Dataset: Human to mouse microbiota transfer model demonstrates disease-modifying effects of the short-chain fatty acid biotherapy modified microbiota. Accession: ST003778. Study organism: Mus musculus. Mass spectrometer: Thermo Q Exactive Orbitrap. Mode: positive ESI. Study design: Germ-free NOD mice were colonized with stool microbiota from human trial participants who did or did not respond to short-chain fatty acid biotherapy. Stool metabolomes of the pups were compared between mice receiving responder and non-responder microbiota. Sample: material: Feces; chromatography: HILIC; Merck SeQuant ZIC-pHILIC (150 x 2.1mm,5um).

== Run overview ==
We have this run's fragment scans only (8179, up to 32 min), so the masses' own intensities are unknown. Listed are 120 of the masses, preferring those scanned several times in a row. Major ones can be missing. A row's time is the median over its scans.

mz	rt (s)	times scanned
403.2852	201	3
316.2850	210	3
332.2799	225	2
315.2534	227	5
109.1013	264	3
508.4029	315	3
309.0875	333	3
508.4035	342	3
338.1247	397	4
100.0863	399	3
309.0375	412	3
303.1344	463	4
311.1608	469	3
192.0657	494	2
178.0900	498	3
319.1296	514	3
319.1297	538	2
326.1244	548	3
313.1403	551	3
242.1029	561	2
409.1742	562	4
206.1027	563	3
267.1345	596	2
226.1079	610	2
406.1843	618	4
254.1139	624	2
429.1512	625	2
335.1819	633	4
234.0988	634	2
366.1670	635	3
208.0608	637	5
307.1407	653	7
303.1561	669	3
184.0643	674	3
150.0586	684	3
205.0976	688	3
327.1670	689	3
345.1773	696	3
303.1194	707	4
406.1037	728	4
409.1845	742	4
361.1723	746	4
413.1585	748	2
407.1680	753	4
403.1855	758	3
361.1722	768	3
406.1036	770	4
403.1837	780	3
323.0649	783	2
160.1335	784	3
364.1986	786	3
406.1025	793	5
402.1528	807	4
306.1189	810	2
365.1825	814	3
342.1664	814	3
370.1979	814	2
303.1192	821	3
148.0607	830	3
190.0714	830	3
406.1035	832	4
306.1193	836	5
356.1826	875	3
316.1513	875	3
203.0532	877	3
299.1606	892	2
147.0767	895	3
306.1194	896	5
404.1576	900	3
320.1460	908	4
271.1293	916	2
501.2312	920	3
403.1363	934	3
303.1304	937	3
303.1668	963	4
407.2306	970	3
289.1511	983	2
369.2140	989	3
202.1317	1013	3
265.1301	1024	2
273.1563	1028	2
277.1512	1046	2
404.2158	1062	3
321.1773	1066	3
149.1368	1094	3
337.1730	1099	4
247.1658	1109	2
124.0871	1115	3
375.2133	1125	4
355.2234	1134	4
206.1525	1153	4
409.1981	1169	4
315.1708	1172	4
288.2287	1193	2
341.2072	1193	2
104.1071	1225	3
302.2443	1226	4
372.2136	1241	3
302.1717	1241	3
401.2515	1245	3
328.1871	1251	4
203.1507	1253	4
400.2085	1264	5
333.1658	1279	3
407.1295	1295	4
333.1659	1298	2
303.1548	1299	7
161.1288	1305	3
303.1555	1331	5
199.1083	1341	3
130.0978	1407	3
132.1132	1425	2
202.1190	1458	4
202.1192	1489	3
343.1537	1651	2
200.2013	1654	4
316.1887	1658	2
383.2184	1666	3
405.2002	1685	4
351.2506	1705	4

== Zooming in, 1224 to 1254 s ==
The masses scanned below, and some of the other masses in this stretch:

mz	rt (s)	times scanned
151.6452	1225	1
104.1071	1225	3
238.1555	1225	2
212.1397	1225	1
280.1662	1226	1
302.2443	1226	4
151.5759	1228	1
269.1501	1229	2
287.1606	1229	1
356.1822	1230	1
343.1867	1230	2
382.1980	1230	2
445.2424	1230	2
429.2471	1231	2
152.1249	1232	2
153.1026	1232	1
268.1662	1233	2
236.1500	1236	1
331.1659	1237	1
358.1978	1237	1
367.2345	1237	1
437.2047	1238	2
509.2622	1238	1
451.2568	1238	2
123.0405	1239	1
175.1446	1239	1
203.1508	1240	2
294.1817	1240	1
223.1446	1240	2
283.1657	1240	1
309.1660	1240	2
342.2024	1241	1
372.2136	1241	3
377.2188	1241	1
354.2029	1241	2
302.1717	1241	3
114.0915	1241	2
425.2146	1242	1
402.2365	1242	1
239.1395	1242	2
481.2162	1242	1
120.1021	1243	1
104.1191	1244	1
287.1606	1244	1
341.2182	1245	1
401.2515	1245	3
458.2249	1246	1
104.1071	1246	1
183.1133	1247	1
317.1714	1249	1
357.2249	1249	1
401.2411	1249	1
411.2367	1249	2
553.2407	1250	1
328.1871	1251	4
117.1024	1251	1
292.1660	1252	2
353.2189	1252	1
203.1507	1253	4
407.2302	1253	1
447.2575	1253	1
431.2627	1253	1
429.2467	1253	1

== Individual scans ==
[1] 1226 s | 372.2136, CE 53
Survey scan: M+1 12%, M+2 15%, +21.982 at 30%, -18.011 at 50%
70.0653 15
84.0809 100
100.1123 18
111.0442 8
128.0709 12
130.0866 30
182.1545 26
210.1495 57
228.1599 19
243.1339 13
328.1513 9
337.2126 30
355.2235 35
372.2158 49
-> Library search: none. No confident formula. Fragments with one fitting formula: 130.0866 C6H12NO2+, 128.0709 C6H10NO2+, 100.1123 C6H14N+, 84.0809 C5H10N+, 70.0653 C4H8N+.

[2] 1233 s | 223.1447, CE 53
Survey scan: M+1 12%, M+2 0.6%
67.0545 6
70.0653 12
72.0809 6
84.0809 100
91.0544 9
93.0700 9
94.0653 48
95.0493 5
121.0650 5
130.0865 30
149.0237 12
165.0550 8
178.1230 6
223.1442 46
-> The ion is C12H19N2O2+.

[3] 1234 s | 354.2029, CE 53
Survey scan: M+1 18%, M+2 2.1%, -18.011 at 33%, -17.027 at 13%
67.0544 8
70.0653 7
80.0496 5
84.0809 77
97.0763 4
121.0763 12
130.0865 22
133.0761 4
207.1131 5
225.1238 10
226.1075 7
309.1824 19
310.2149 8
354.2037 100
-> Best ion formula, uncertain: C17H28N3O5+.

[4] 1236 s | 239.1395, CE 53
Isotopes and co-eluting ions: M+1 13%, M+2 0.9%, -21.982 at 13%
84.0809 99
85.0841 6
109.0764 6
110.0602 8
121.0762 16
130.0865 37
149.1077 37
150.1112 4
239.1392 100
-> Ion C12H19N2O3+, likely [M+H]+ of C12H18N2O3; structure open.
Chance of each structure for C12H18N2O3 [M+H]+: 2-amino-6-(2-methyl-4-oxopyridin-1-yl)hexanoic acid, Cc1cc(=O)ccn1CCCCC(N)C(=O)O: 0.19; NC(CCCCNc1ccc(O)cc1)C(=O)O (in silico): 0.09; something else: 0.72

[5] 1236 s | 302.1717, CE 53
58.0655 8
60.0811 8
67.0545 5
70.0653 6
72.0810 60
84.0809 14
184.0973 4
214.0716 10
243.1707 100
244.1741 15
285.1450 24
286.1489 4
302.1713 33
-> The ion is C13H24N3O5+.

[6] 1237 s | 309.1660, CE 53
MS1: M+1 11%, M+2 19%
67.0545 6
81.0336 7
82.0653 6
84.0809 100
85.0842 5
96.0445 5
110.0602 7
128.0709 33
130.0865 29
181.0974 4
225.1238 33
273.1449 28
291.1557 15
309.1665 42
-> Assigned ions: 225.1238 C11H17N2O3+, 128.0709 C6H10NO2+, 84.0809 C5H10N+. Putatively fructosyl-lysine (C12H24N2O7, [M+H]+): NC(CCCCNCC(=O)C(O)C(O)C(O)CO)C(=O)O

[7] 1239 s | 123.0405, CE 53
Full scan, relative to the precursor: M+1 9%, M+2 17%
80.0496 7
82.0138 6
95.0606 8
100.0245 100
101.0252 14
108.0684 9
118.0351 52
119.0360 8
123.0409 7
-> Probably not a sample metabolite as such: magnesium adduct ion, MgC4H7N2O+.

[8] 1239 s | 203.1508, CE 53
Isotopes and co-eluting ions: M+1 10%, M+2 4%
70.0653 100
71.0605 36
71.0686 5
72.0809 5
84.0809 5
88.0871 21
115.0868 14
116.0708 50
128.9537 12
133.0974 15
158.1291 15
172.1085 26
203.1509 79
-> [M+H]+ of Symmetric dimethylarginine (C8H18N4O2); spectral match. CN=C(NC)NCCCC(N)C(=O)O Alternative with the same formula: N,N-dimethylarginine (CN(C)C(=N)NCCCC(N)C(=O)O).

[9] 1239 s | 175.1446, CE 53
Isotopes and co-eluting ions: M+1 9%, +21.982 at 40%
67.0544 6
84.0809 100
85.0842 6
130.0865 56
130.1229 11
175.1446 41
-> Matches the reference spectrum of N6,N6-Dimethyllysine. Formula C8H18N2O2, ion [M+H]+, structure CN(C)CCCCC(N)C(=O)O.

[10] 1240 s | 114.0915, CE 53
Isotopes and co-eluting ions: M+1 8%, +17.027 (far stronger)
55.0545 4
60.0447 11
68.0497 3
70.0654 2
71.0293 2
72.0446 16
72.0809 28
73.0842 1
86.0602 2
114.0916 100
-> Peaks explained: 72.0809 C4H10N+, 72.0446 C3H6NO+, 70.0654 C4H8N+, 68.0497 C4H6N+, 60.0447 C2H6NO+, 55.0545 C4H7+. The ion is C6H12NO+.

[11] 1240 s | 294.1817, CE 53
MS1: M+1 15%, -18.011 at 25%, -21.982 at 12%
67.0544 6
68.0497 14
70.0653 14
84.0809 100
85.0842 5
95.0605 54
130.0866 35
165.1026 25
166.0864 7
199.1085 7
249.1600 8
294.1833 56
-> Fragments: 130.0866 C6H12NO2+, 95.0605 C5H7N2+, 84.0809 C5H10N+. The ion is C15H24N3O3+.

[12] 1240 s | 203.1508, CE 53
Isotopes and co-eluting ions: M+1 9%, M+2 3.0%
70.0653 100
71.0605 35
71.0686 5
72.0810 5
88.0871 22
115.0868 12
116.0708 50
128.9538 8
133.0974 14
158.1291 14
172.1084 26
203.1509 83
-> [M+H]+, C8H18N4O2, CN=C(NC)NCCCC(N)C(=O)O, Symmetric dimethylarginine [level 2] Could also be N,N-dimethylarginine (CN(C)C(=N)NCCCC(N)C(=O)O).

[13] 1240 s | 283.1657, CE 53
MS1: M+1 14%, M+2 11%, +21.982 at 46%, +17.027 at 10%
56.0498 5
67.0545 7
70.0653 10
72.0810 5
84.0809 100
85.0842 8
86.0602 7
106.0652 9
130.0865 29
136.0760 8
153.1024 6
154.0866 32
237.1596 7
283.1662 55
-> Fragment formulas: 154.0866 C8H12NO2+, 130.0865 C6H12NO2+, 84.0809 C5H10N+. The ion is C14H23N2O4+. Class: Carboxylic acids and derivatives.

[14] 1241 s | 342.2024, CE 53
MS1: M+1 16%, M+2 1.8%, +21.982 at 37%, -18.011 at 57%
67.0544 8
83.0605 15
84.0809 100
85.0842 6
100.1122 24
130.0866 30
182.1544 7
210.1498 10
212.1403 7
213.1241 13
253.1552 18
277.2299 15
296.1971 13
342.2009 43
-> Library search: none. Ranked ion formulas (unconfirmed): C16H28N3O5+ 0.80. If right, neutral C16H27N3O5, [M+H]+. Precursor loses CH2O2 to 296.1971. Fragments with one fitting formula: 130.0866 C6H12NO2+, 100.1122 C6H14N+, 84.0809 C5H10N+, 83.0605 C4H7N2+, 67.0544 C5H7+.

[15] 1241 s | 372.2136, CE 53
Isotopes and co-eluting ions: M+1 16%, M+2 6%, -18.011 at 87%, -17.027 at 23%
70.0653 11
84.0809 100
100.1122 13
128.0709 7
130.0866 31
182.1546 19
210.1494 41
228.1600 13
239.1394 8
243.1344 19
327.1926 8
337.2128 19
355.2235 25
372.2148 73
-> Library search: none. Ranked ion formulas (unconfirmed): C17H30N3O6+ 0.61. If right, neutral C17H29N3O6, [M+H]+. Fragments with one fitting formula: 130.0866 C6H12NO2+, 128.0709 C6H10NO2+, 100.1122 C6H14N+, 84.0809 C5H10N+, 70.0653 C4H8N+.

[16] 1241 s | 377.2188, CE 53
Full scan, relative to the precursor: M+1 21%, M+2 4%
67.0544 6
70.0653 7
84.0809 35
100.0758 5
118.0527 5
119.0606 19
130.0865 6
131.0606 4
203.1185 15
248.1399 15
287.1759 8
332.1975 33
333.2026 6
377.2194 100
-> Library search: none. Ranked ion formulas (unconfirmed): C19H29N4O4+ 0.61. If right, neutral C19H28N4O4, [M+H]+. Under C19H29N4O4+: assigned ions: 332.1975 C18H26N3O3+, 119.0606 C7H7N2+, 84.0809 C5H10N+. Precursor loses CH3NO to 332.1975.

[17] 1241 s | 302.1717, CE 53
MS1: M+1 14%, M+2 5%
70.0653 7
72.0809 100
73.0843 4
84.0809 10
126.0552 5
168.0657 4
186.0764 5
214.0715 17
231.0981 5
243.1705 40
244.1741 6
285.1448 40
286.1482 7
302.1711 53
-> The ion is C13H24N3O5+.

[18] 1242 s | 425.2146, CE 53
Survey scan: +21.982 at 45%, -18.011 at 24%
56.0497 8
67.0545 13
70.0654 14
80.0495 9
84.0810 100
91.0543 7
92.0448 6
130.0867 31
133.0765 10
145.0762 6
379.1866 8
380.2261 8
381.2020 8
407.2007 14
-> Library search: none. Ranked ion formulas (unconfirmed): C18H29N6O6+ 0.25; C17H33N2O10+ 0.16. Fragments with one fitting formula: 133.0765 C8H9N2+, 130.0867 C6H12NO2+, 84.0810 C5H10N+, 70.0654 C4H8N+, 67.0545 C5H7+.

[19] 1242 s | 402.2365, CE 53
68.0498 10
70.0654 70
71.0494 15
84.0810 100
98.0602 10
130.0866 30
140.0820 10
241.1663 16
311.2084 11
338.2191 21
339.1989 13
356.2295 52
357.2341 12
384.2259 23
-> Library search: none. Ranked ion formulas (unconfirmed): C17H32N5O6+ 0.57. If right, neutral C17H31N5O6, [M+H]+. Under C17H32N5O6+: fragment formulas: 356.2295 C16H30N5O4+, 130.0866 C6H12NO2+, 84.0810 C5H10N+, 70.0654 C4H8N+. The spectrum may be mixed.

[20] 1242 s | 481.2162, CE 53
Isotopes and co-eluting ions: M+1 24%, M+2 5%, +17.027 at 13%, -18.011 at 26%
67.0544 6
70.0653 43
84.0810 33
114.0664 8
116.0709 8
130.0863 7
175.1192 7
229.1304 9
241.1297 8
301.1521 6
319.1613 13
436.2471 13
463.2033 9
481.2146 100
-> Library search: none. No confident formula. Precursor loses C6H12O6 to 301.1521. Fragments with one fitting formula: 130.0863 C6H12NO2+, 116.0709 C5H10NO2+, 114.0664 C4H8N3O+, 84.0810 C5H10N+, 70.0653 C4H8N+.

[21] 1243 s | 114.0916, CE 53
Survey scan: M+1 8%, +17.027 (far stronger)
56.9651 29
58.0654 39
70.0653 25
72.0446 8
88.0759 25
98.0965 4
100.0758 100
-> The ion is C6H12NO+.

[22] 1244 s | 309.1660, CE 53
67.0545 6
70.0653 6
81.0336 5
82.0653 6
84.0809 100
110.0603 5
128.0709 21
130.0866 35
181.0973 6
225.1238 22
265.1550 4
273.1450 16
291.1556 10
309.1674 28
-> [M+H]+ of C12H24N2O7. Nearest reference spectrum fructosyl-lysine, OC(CO)C(O)C(O)C(=O)CNCCCCC(N)C(=O)O; the fit is partial, so an isomer is as likely.

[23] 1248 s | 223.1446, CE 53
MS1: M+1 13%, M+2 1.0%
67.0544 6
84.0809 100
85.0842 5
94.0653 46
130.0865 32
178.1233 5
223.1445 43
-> The ion is C12H19N2O2+.

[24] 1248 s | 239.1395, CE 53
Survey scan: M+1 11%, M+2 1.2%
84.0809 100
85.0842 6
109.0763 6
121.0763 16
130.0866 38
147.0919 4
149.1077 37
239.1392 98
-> Ion C12H19N2O3+, likely [M+H]+ of C12H18N2O3; structure open.
Chance of each structure for C12H18N2O3 [M+H]+: 2-amino-6-(2-methyl-4-oxopyridin-1-yl)hexanoic acid, Cc1cc(=O)ccn1CCCCC(N)C(=O)O: 0.19; NC(CCCCNc1ccc(O)cc1)C(=O)O (in silico): 0.09; something else: 0.72

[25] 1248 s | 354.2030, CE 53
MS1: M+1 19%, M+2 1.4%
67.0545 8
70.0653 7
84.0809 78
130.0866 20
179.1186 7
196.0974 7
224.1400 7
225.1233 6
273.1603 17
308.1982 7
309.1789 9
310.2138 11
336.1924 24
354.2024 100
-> Assigned product ions: 336.1924 C17H26N3O4+, 310.2138 C16H28N3O3+, 273.1603 C16H21N2O2+, 130.0866 C6H12NO2+, 84.0809 C5H10N+, 67.0545 C5H7+. Best ion formula, uncertain: C17H28N3O5+.

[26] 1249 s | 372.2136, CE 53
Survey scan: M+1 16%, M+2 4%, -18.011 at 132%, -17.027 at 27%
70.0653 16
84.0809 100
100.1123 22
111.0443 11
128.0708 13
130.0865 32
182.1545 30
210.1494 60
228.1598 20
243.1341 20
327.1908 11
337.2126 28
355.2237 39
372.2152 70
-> Best ion formula, uncertain: C17H30N3O6+. Another ion of the same compound would help confirm this.

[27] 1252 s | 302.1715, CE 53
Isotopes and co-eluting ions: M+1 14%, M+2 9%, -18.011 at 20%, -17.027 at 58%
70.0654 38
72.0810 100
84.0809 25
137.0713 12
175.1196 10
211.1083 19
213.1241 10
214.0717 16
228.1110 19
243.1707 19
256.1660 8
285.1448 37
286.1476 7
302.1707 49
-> The ion is C13H24N3O5+.

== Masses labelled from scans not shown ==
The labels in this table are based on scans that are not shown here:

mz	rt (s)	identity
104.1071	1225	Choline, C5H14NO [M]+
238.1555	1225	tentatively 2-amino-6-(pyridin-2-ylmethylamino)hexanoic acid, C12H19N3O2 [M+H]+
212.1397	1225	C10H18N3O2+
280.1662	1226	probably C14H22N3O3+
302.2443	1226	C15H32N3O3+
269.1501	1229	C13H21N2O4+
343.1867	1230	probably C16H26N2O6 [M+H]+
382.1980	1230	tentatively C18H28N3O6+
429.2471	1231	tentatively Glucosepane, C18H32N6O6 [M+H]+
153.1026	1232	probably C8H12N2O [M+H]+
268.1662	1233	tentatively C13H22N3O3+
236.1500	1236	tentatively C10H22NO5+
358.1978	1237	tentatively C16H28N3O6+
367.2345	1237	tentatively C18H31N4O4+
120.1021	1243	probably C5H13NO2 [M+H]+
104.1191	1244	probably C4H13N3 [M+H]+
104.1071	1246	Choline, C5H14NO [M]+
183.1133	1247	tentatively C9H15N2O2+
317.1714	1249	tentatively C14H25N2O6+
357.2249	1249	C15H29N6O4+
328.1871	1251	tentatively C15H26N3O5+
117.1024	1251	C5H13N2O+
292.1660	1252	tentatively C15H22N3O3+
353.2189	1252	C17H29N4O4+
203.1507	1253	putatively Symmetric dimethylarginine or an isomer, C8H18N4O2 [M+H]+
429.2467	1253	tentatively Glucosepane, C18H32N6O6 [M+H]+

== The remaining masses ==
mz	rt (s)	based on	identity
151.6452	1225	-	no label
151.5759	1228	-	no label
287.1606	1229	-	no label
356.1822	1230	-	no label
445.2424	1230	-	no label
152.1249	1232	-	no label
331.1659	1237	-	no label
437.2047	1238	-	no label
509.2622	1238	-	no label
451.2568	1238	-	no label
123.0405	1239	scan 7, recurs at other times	probably a magnesium adduct ion (perhaps background, or a peak's tail)
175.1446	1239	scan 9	putatively N6,N6-Dimethyllysine, C8H18N2O2 [M+H]+
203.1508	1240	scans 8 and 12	putatively Symmetric dimethylarginine or an isomer, C8H18N4O2 [M+H]+
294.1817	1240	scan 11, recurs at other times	C15H24N3O3+ (perhaps background, or a peak's tail)
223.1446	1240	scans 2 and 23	C12H19N2O2+
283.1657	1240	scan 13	C14H23N2O4+
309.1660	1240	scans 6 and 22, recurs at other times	putatively fructosyl-lysine, C12H24N2O7 [M+H]+ (perhaps background, or a peak's tail)
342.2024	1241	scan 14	no label
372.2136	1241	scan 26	tentatively C17H30N3O6+
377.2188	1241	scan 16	no label
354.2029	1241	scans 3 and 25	tentatively C17H28N3O5+
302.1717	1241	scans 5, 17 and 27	C13H24N3O5+
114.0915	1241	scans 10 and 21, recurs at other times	C6H12NO+ (perhaps background, or a peak's tail)
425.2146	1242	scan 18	no label
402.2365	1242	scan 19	no label
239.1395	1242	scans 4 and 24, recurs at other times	probably C12H18N2O3 [M+H]+ (perhaps background, or a peak's tail)
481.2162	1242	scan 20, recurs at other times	no label (perhaps background, or a peak's tail)
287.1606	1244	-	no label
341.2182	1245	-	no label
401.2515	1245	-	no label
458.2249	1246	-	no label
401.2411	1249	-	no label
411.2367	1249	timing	probably [M+H-H2O]+ of the molecule that gives 429.2467 (tentatively Glucosepane)
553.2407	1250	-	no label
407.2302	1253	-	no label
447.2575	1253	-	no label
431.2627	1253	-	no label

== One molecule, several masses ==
- At 1253 s, 2 masses probably come from one molecule, tentatively Glucosepane (C18H32N6O6): 429.2467 [M+H]+ and 411.2367 [M+H-H2O]+.